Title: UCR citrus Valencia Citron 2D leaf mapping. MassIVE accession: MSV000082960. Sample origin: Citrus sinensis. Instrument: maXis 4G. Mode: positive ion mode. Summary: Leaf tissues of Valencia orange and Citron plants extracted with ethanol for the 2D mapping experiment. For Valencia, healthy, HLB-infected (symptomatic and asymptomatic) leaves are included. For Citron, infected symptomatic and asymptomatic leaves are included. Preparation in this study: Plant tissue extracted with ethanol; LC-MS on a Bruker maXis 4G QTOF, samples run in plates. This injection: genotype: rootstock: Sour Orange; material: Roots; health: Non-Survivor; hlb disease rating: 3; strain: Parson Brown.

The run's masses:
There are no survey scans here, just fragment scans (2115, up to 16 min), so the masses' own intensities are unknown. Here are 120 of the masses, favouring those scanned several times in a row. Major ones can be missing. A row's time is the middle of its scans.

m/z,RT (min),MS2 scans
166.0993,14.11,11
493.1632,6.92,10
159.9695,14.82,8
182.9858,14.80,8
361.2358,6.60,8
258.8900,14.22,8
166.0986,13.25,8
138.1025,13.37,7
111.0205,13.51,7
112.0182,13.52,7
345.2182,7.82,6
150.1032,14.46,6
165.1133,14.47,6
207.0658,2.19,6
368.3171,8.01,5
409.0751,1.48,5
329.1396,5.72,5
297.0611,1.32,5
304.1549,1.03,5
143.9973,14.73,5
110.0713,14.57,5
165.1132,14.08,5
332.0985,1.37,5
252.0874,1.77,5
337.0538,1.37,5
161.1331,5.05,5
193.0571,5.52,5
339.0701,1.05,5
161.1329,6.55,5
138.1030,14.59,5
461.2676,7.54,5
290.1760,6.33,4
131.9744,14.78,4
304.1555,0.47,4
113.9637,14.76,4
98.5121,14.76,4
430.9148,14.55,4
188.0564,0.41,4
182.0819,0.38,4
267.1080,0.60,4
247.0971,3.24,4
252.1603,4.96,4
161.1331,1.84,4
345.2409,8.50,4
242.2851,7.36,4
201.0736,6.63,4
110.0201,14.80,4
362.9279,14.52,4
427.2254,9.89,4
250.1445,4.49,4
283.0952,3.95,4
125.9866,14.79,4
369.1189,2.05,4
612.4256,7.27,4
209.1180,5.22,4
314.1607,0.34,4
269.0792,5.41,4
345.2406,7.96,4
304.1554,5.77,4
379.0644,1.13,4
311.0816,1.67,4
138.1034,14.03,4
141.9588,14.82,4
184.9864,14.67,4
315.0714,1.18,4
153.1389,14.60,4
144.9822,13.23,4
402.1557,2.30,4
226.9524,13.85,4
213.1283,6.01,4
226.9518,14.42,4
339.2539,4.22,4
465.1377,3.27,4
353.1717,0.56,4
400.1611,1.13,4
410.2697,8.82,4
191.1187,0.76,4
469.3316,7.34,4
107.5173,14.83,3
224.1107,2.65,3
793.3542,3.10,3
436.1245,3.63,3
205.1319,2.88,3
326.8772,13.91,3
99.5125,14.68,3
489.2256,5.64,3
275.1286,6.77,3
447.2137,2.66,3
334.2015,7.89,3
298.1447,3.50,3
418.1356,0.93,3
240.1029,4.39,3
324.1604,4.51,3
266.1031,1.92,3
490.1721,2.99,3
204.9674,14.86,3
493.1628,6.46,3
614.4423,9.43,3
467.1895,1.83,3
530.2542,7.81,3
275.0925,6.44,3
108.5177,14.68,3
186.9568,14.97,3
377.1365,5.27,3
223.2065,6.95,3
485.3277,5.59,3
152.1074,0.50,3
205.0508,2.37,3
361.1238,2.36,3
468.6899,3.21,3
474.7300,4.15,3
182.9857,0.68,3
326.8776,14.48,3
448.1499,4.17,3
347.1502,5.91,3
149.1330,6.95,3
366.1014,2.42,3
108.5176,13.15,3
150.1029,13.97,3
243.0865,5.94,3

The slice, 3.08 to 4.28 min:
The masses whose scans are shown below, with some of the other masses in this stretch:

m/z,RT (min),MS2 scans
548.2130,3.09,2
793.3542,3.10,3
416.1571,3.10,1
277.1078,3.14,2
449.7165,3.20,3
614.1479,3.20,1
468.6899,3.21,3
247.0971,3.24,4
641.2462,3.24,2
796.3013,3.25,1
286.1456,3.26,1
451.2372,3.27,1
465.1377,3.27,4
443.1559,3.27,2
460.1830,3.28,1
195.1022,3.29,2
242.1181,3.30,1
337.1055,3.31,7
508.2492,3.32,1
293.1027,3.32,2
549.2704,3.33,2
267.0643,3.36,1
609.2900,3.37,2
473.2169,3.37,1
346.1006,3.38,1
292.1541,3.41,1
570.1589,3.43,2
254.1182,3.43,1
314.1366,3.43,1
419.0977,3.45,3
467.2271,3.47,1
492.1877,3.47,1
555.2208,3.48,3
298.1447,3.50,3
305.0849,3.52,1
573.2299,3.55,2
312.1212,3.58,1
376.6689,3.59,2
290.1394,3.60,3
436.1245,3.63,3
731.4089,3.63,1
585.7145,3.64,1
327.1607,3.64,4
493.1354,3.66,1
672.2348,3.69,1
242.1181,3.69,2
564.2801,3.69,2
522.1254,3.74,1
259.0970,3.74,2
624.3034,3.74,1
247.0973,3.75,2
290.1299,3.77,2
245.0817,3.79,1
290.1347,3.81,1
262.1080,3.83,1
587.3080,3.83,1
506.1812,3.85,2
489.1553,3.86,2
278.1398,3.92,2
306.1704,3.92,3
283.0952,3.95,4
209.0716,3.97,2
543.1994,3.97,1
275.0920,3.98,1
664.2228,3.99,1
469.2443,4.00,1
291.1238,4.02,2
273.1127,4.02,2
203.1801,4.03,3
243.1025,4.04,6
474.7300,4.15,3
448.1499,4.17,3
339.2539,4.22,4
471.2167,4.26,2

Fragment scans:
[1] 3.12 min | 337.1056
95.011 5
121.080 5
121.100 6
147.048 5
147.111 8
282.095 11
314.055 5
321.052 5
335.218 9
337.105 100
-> Ion formula probably C20H17O5+. A better scan would help confirm this.

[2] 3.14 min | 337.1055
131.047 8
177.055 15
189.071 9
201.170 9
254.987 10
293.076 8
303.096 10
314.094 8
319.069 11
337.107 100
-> Ion formula probably C20H17O5+. A better scan would help confirm this.

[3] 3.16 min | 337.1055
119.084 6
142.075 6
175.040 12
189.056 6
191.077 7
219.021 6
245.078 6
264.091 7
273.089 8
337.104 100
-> Ion formula probably C20H17O5+. A better scan would help confirm this.

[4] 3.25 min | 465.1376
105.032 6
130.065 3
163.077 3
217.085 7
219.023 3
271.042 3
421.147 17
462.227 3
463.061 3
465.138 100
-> Likely formula C20H26O11 ([M+Na]+, ion C20H26NaO11+). A better scan would help confirm this.
Fragment ions: 465.138: precursor | 421.147: C19H26NaO9+ (CO2 lost) | 271.042: C9H12NaO8+ | 217.085: C13H13O3+
Candidates for C20H26O11 [M+Na]+, with the chance of each: CC=Cc1cc(OC)c(OC2OC(COC(=O)CC(=O)O)C(O)C(O)C2O)c(OC)c1 (in silico) 12% | none of these 88%

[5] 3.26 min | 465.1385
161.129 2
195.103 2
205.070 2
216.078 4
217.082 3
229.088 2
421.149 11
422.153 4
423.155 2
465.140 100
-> Likely formula C20H26O11 ([M+Na]+, ion C20H26NaO11+). A better scan would help confirm this.
Fragment ions: 465.140: precursor | 421.149: C19H26NaO9+ (CO2 lost) | 217.082: C11H14NaO3+
Candidates for C20H26O11 [M+Na]+, with the chance of each: CC=Cc1cc(OC)c(OC2OC(COC(=O)CC(=O)O)C(O)C(O)C2O)c(OC)c1 (in silico) 12% | none of these 88%

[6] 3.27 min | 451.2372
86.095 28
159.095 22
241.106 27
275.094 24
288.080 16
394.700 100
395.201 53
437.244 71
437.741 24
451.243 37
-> Small ions: 86.095 C5H12N+. Often a marker: 86.095 (leucine or isoleucine immonium); isomers are possible. Formula: undetermined. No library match.

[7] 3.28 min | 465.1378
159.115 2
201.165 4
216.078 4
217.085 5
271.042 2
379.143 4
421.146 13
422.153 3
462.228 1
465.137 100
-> Likely formula C20H26O11 ([M+Na]+, ion C20H26NaO11+).
Fragment ions: 465.137: precursor | 421.146: C19H26NaO9+ (CO2 lost) | 201.165: C15H21+
Candidates for C20H26O11 [M+Na]+, with the chance of each: CC=Cc1cc(OC)c(OC2OC(COC(=O)CC(=O)O)C(O)C(O)C2O)c(OC)c1 (in silico) 16% | none of these 84%

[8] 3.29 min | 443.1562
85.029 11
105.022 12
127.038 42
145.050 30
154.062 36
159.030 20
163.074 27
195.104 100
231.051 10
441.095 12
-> Comes out with scan 4, and the two masses fit one molecule, C20H26O11, as [M+Na]+ there and [M+H]+ here. The ion is then C20H27O11+.

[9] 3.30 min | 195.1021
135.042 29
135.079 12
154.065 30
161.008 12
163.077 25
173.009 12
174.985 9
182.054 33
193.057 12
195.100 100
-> Ion formula probably C11H15O3+.

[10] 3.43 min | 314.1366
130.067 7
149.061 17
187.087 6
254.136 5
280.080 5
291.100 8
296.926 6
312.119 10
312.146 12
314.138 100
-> Ion formula probably C16H21NNaO4+. This ion alone may not settle the call.

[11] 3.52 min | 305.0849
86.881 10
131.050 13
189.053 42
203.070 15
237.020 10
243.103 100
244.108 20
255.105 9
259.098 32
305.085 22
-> Ranked ion formulas (unconfirmed): C16H17O4S+ 0.54. The first would be C16H16O4S as [M+H]+. Under C16H17O4S+: assigned product ions: 259.098 C15H15O4+, 243.103 C15H15O3+, 237.020 C11H9O4S+, 203.070 C12H11O3+, 189.053 C11H9O3+, 131.050 C9H7O+. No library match.

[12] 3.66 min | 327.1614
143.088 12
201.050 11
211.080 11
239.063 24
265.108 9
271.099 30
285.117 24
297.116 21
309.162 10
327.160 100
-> Ion formula probably C20H23O4+. A better scan would help confirm this.

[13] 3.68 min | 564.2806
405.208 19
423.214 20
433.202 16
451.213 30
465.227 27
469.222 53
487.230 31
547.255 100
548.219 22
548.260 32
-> Ion formula probably C29H42NO10+.
Fragment ions: 547.255: C29H39O10+ (NH3 lost) | 487.230: C27H35O8+ (C2H7NO2 lost) | 469.222: C27H33O7+ | 465.227: C28H33O6+ | 451.213: C27H31O6+ | 433.202: C27H29O5+ | 423.214: C26H31O5+ | 405.208: C26H29O4+

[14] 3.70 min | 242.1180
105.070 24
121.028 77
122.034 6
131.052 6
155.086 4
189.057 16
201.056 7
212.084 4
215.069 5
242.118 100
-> Ion formula C15H16NO2+; adduct and structure open.
Fragment ions: 242.118: precursor | 155.086: C12H11+ (C3H5NO2 lost) | 121.028: C7H5O2+ | 105.070: C8H9+

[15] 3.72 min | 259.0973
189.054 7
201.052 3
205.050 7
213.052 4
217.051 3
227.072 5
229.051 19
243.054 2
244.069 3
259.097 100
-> Likely formula C15H14O4 ([M+H]+, ion C15H15O4+).
Fragment ions: 259.097: precursor | 229.051: C13H9O4+ (C2H6 lost) | 227.072: C14H11O3+ (CH4O lost) | 217.051: C12H9O4+ (C3H6 lost) | 205.050: C11H9O4+ (C4H6 lost) | 189.054: C11H9O3+ (C4H6O lost)
Candidates for C15H14O4 [M+H]+, with the chance of each: Xanthoxyletin, COc1c2c(cc3oc(=O)ccc13)OC(C)(C)C=C2 24% | 5-Methoxyseselin, COc1cc2c(c3oc(=O)ccc13)C=CC(C)(C)O2 7% | none of these 69%

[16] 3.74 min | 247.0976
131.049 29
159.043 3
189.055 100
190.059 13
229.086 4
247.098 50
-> Tentatively 7-methoxy-8-(3-oxobutyl)chromen-2-one, COc1ccc2ccc(=O)oc2c1CCC(C)=O or a related isomer (C14H14O4, [M+H]+). Likely class: Coumarins and derivatives.
Fragment ions: 247.098: precursor | 189.055: C11H9O3+ (C3H6O lost) | 131.049: C9H7O+
Candidates for C14H14O4 [M+H]+, with the chance of each: 7-methoxy-8-(3-oxobutyl)chromen-2-one, COc1ccc2ccc(=O)oc2c1CCC(C)=O 42% | none of these 58%

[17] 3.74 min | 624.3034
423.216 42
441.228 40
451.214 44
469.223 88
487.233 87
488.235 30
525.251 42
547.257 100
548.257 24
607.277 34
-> Likely formula C31H42O12 ([M+NH4]+, ion C31H46NO12+).
Fragment ions: 607.277: C31H43O12+ (NH3 lost) | 547.257: C29H39O10+ (C2H7NO2 lost) | 525.251: C30H37O8+ | 487.233: C27H35O8+ | 469.223: C20H37O12+ | 451.214: C20H35O11+ | 441.228: C26H33O6+

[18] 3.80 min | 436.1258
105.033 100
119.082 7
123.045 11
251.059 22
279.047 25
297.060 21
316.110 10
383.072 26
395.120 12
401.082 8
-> Ion formula probably C20H22NO10+. A better scan would help confirm this.
Fragment ions: 383.072: C20H15O8+ (2 H2O + NH3 lost) | 297.060: C13H13O8+ | 123.045: C7H7O2+ | 105.033: C7H5O+

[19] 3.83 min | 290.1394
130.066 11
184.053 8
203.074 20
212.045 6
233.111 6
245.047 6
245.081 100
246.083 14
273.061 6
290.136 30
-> Ion formula probably C16H20NO4+. A better scan would help confirm this.
Fragment ions: 290.136: precursor | 245.081: C14H13O4+ (C2H7N lost) | 130.066: C9H8N+

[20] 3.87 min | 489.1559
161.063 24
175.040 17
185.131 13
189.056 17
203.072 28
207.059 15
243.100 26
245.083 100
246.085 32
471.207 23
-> Ion formula C28H25O8+; adduct and structure open. A better scan would help confirm this. Some main peaks are unassigned, so the spectrum may be mixed.

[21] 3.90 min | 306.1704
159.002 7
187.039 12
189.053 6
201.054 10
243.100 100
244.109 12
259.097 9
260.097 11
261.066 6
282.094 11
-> Ion formula probably C17H24NO4+.
Fragment ions: 243.100: C15H15O3+ | 189.053: C11H9O3+

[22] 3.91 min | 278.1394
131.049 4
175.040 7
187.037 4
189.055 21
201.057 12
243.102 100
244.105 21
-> Likely formula C15H16O4 ([M+NH4]+, ion C15H20NO4+).
Fragment ions: 243.102: C15H15O3+ (H2O + NH3 lost) | 189.055: C11H9O3+ (C4H11NO lost) | 175.040: C10H7O3+ | 131.049: C9H7O+

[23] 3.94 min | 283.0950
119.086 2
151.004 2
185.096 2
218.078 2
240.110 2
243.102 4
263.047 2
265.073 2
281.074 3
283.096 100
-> Elutes with scan 22, and together they fit one molecule, C15H16O4, as [M+NH4]+ there and [M+Na]+ here. That would make the ion C15H16NaO4+.

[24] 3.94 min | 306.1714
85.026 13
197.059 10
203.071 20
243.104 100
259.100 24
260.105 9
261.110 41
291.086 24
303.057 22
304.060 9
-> Ion formula probably C17H24NO4+. A better scan would help confirm this.

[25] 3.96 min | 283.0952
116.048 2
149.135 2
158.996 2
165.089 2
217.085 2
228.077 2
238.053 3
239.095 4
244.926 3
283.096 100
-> Comes out with scan 22, and together they fit one molecule, C15H16O4, as [M+NH4]+ there and [M+Na]+ here. The ion is then C15H16NaO4+.

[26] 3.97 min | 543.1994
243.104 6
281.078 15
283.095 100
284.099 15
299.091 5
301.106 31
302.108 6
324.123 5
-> Comes out with scan 22, and together they fit one molecule, C15H16O4, as [M+NH4]+ there and [2M+Na]+ here. That would make the ion C30H32NaO8+.

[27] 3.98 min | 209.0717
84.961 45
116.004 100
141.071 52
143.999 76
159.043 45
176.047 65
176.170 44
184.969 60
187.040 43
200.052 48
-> Small ions: 141.071 C11H9+. Formula: undetermined. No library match.

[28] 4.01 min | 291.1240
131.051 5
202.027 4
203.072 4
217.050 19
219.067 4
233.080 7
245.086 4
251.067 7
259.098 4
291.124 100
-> Ion formula probably C16H19O5+.

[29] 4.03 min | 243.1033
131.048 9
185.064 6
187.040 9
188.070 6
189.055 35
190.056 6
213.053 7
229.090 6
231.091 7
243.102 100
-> Ion formula probably C15H15O3+.

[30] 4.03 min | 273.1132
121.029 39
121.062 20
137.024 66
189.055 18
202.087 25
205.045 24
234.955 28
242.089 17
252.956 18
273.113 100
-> Ion formula probably C16H17O4+. A better scan would help confirm this. Some main peaks are unassigned, so the spectrum may be mixed.

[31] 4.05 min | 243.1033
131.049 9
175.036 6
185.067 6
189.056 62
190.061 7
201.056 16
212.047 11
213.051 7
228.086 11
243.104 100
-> Ion formula probably C15H15O3+.
Fragment ions: 243.104: precursor | 189.056: C11H9O3+ (C4H6 lost) | 131.049: C9H7O+
Candidates, with the chance of each: Auraptenol, C=C(C)C(O)Cc1c(OC)ccc2ccc(=O)oc12 as [M+H-H2O]+ 14% | Meranzin, COc1ccc2ccc(=O)oc2c1CC(O)C(C)(C)O as [M+H-2H2O]+ 4% | none of these 82%

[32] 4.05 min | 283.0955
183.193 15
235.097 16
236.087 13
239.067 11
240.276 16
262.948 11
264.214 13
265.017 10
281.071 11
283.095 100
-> Comes out with scan 22, and together they fit one molecule, C15H16O4, as [M+NH4]+ there and [M+Na]+ here. The ion is then C15H16NaO4+.

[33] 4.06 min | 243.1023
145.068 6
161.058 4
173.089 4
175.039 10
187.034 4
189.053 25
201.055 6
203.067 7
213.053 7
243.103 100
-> Ion formula C15H15O3+; adduct and structure open.

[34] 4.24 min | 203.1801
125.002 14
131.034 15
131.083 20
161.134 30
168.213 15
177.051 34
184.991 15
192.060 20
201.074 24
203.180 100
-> Ion formula probably C15H23+. A better scan would help confirm this. Some main peaks are unassigned, so the spectrum may be mixed.

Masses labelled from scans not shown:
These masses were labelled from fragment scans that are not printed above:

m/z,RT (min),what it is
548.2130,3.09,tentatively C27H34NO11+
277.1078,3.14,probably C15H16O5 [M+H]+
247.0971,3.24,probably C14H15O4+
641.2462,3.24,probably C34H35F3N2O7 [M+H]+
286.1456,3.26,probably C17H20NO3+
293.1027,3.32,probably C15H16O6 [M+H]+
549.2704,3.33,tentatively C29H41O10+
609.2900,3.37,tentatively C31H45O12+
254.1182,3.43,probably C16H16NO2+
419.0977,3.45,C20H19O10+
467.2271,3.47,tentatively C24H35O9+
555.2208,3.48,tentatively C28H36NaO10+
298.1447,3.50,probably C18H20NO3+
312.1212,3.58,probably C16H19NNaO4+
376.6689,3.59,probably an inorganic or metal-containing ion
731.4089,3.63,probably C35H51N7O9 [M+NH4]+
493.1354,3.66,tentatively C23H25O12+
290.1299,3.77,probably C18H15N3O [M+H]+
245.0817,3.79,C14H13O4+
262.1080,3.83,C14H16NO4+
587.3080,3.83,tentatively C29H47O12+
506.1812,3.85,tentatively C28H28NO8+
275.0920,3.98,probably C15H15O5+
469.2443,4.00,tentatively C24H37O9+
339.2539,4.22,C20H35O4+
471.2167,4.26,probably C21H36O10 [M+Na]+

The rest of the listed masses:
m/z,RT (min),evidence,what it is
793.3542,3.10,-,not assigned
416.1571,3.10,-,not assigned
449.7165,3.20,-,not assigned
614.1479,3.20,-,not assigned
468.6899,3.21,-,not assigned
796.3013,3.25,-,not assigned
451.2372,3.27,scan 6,not assigned
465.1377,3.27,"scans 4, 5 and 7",probably C20H26O11 [M+Na]+
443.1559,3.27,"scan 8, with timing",probably [M+H]+ of the molecule that gives 465.1377 (C20H26O11)
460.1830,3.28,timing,probably [M+NH4]+ of the molecule that gives 465.1377 (C20H26O11)
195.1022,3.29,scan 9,tentatively C11H15O3+
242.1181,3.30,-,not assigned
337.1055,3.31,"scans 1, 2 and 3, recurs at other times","tentatively C20H17O5+ (perhaps background, or a peak's tail)"
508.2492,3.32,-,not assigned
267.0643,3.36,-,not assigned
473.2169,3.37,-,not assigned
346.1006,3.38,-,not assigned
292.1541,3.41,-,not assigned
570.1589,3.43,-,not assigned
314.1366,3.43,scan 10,tentatively C16H21NNaO4+
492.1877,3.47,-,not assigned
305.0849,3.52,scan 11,not assigned
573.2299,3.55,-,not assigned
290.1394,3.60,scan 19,tentatively C16H20NO4+
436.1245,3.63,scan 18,tentatively C20H22NO10+
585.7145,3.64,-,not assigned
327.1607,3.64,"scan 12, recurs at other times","tentatively C20H23O4+ (perhaps background, or a peak's tail)"
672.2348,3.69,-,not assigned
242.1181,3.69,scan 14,C15H16NO2+
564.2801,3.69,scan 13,tentatively C29H42NO10+
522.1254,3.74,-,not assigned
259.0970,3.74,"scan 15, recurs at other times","probably C15H14O4 [M+H]+ (perhaps background, or a peak's tail)"
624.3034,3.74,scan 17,probably C31H42O12 [M+NH4]+
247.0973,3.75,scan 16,"tentatively 7-methoxy-8-(3-oxobutyl)chromen-2-one or an isomer, C14H14O4 [M+H]+"
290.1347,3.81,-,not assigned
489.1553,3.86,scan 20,probably C28H25O8+ (the spectrum may be mixed)
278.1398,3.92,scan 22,probably C15H16O4 [M+NH4]+
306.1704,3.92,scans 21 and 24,tentatively C17H24NO4+
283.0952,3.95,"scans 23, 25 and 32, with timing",probably [M+Na]+ of the molecule that gives 278.1398 (C15H16O4)
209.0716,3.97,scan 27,not assigned
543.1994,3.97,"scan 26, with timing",probably [2M+Na]+ of the molecule that gives 278.1398 (C15H16O4)
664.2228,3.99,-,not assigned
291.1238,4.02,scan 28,tentatively C16H19O5+
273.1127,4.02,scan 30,tentatively C16H17O4+ (the spectrum may be mixed)
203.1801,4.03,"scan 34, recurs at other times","tentatively C15H23+ (the spectrum may be mixed) (perhaps background, or a peak's tail)"
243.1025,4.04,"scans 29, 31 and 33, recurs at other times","tentatively C15H15O3+ (perhaps background, or a peak's tail)"
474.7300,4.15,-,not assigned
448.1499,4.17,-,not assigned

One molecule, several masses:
- At 3.27 min, 3 masses probably come from one molecule, C20H26O11: 465.1377 [M+Na]+, 443.1559 [M+H]+ and 460.1830 [M+NH4]+.
- At 3.92 min, 3 masses probably come from one molecule, C15H16O4: 278.1398 [M+NH4]+, 283.0952 [M+Na]+ and 543.1994 [2M+Na]+.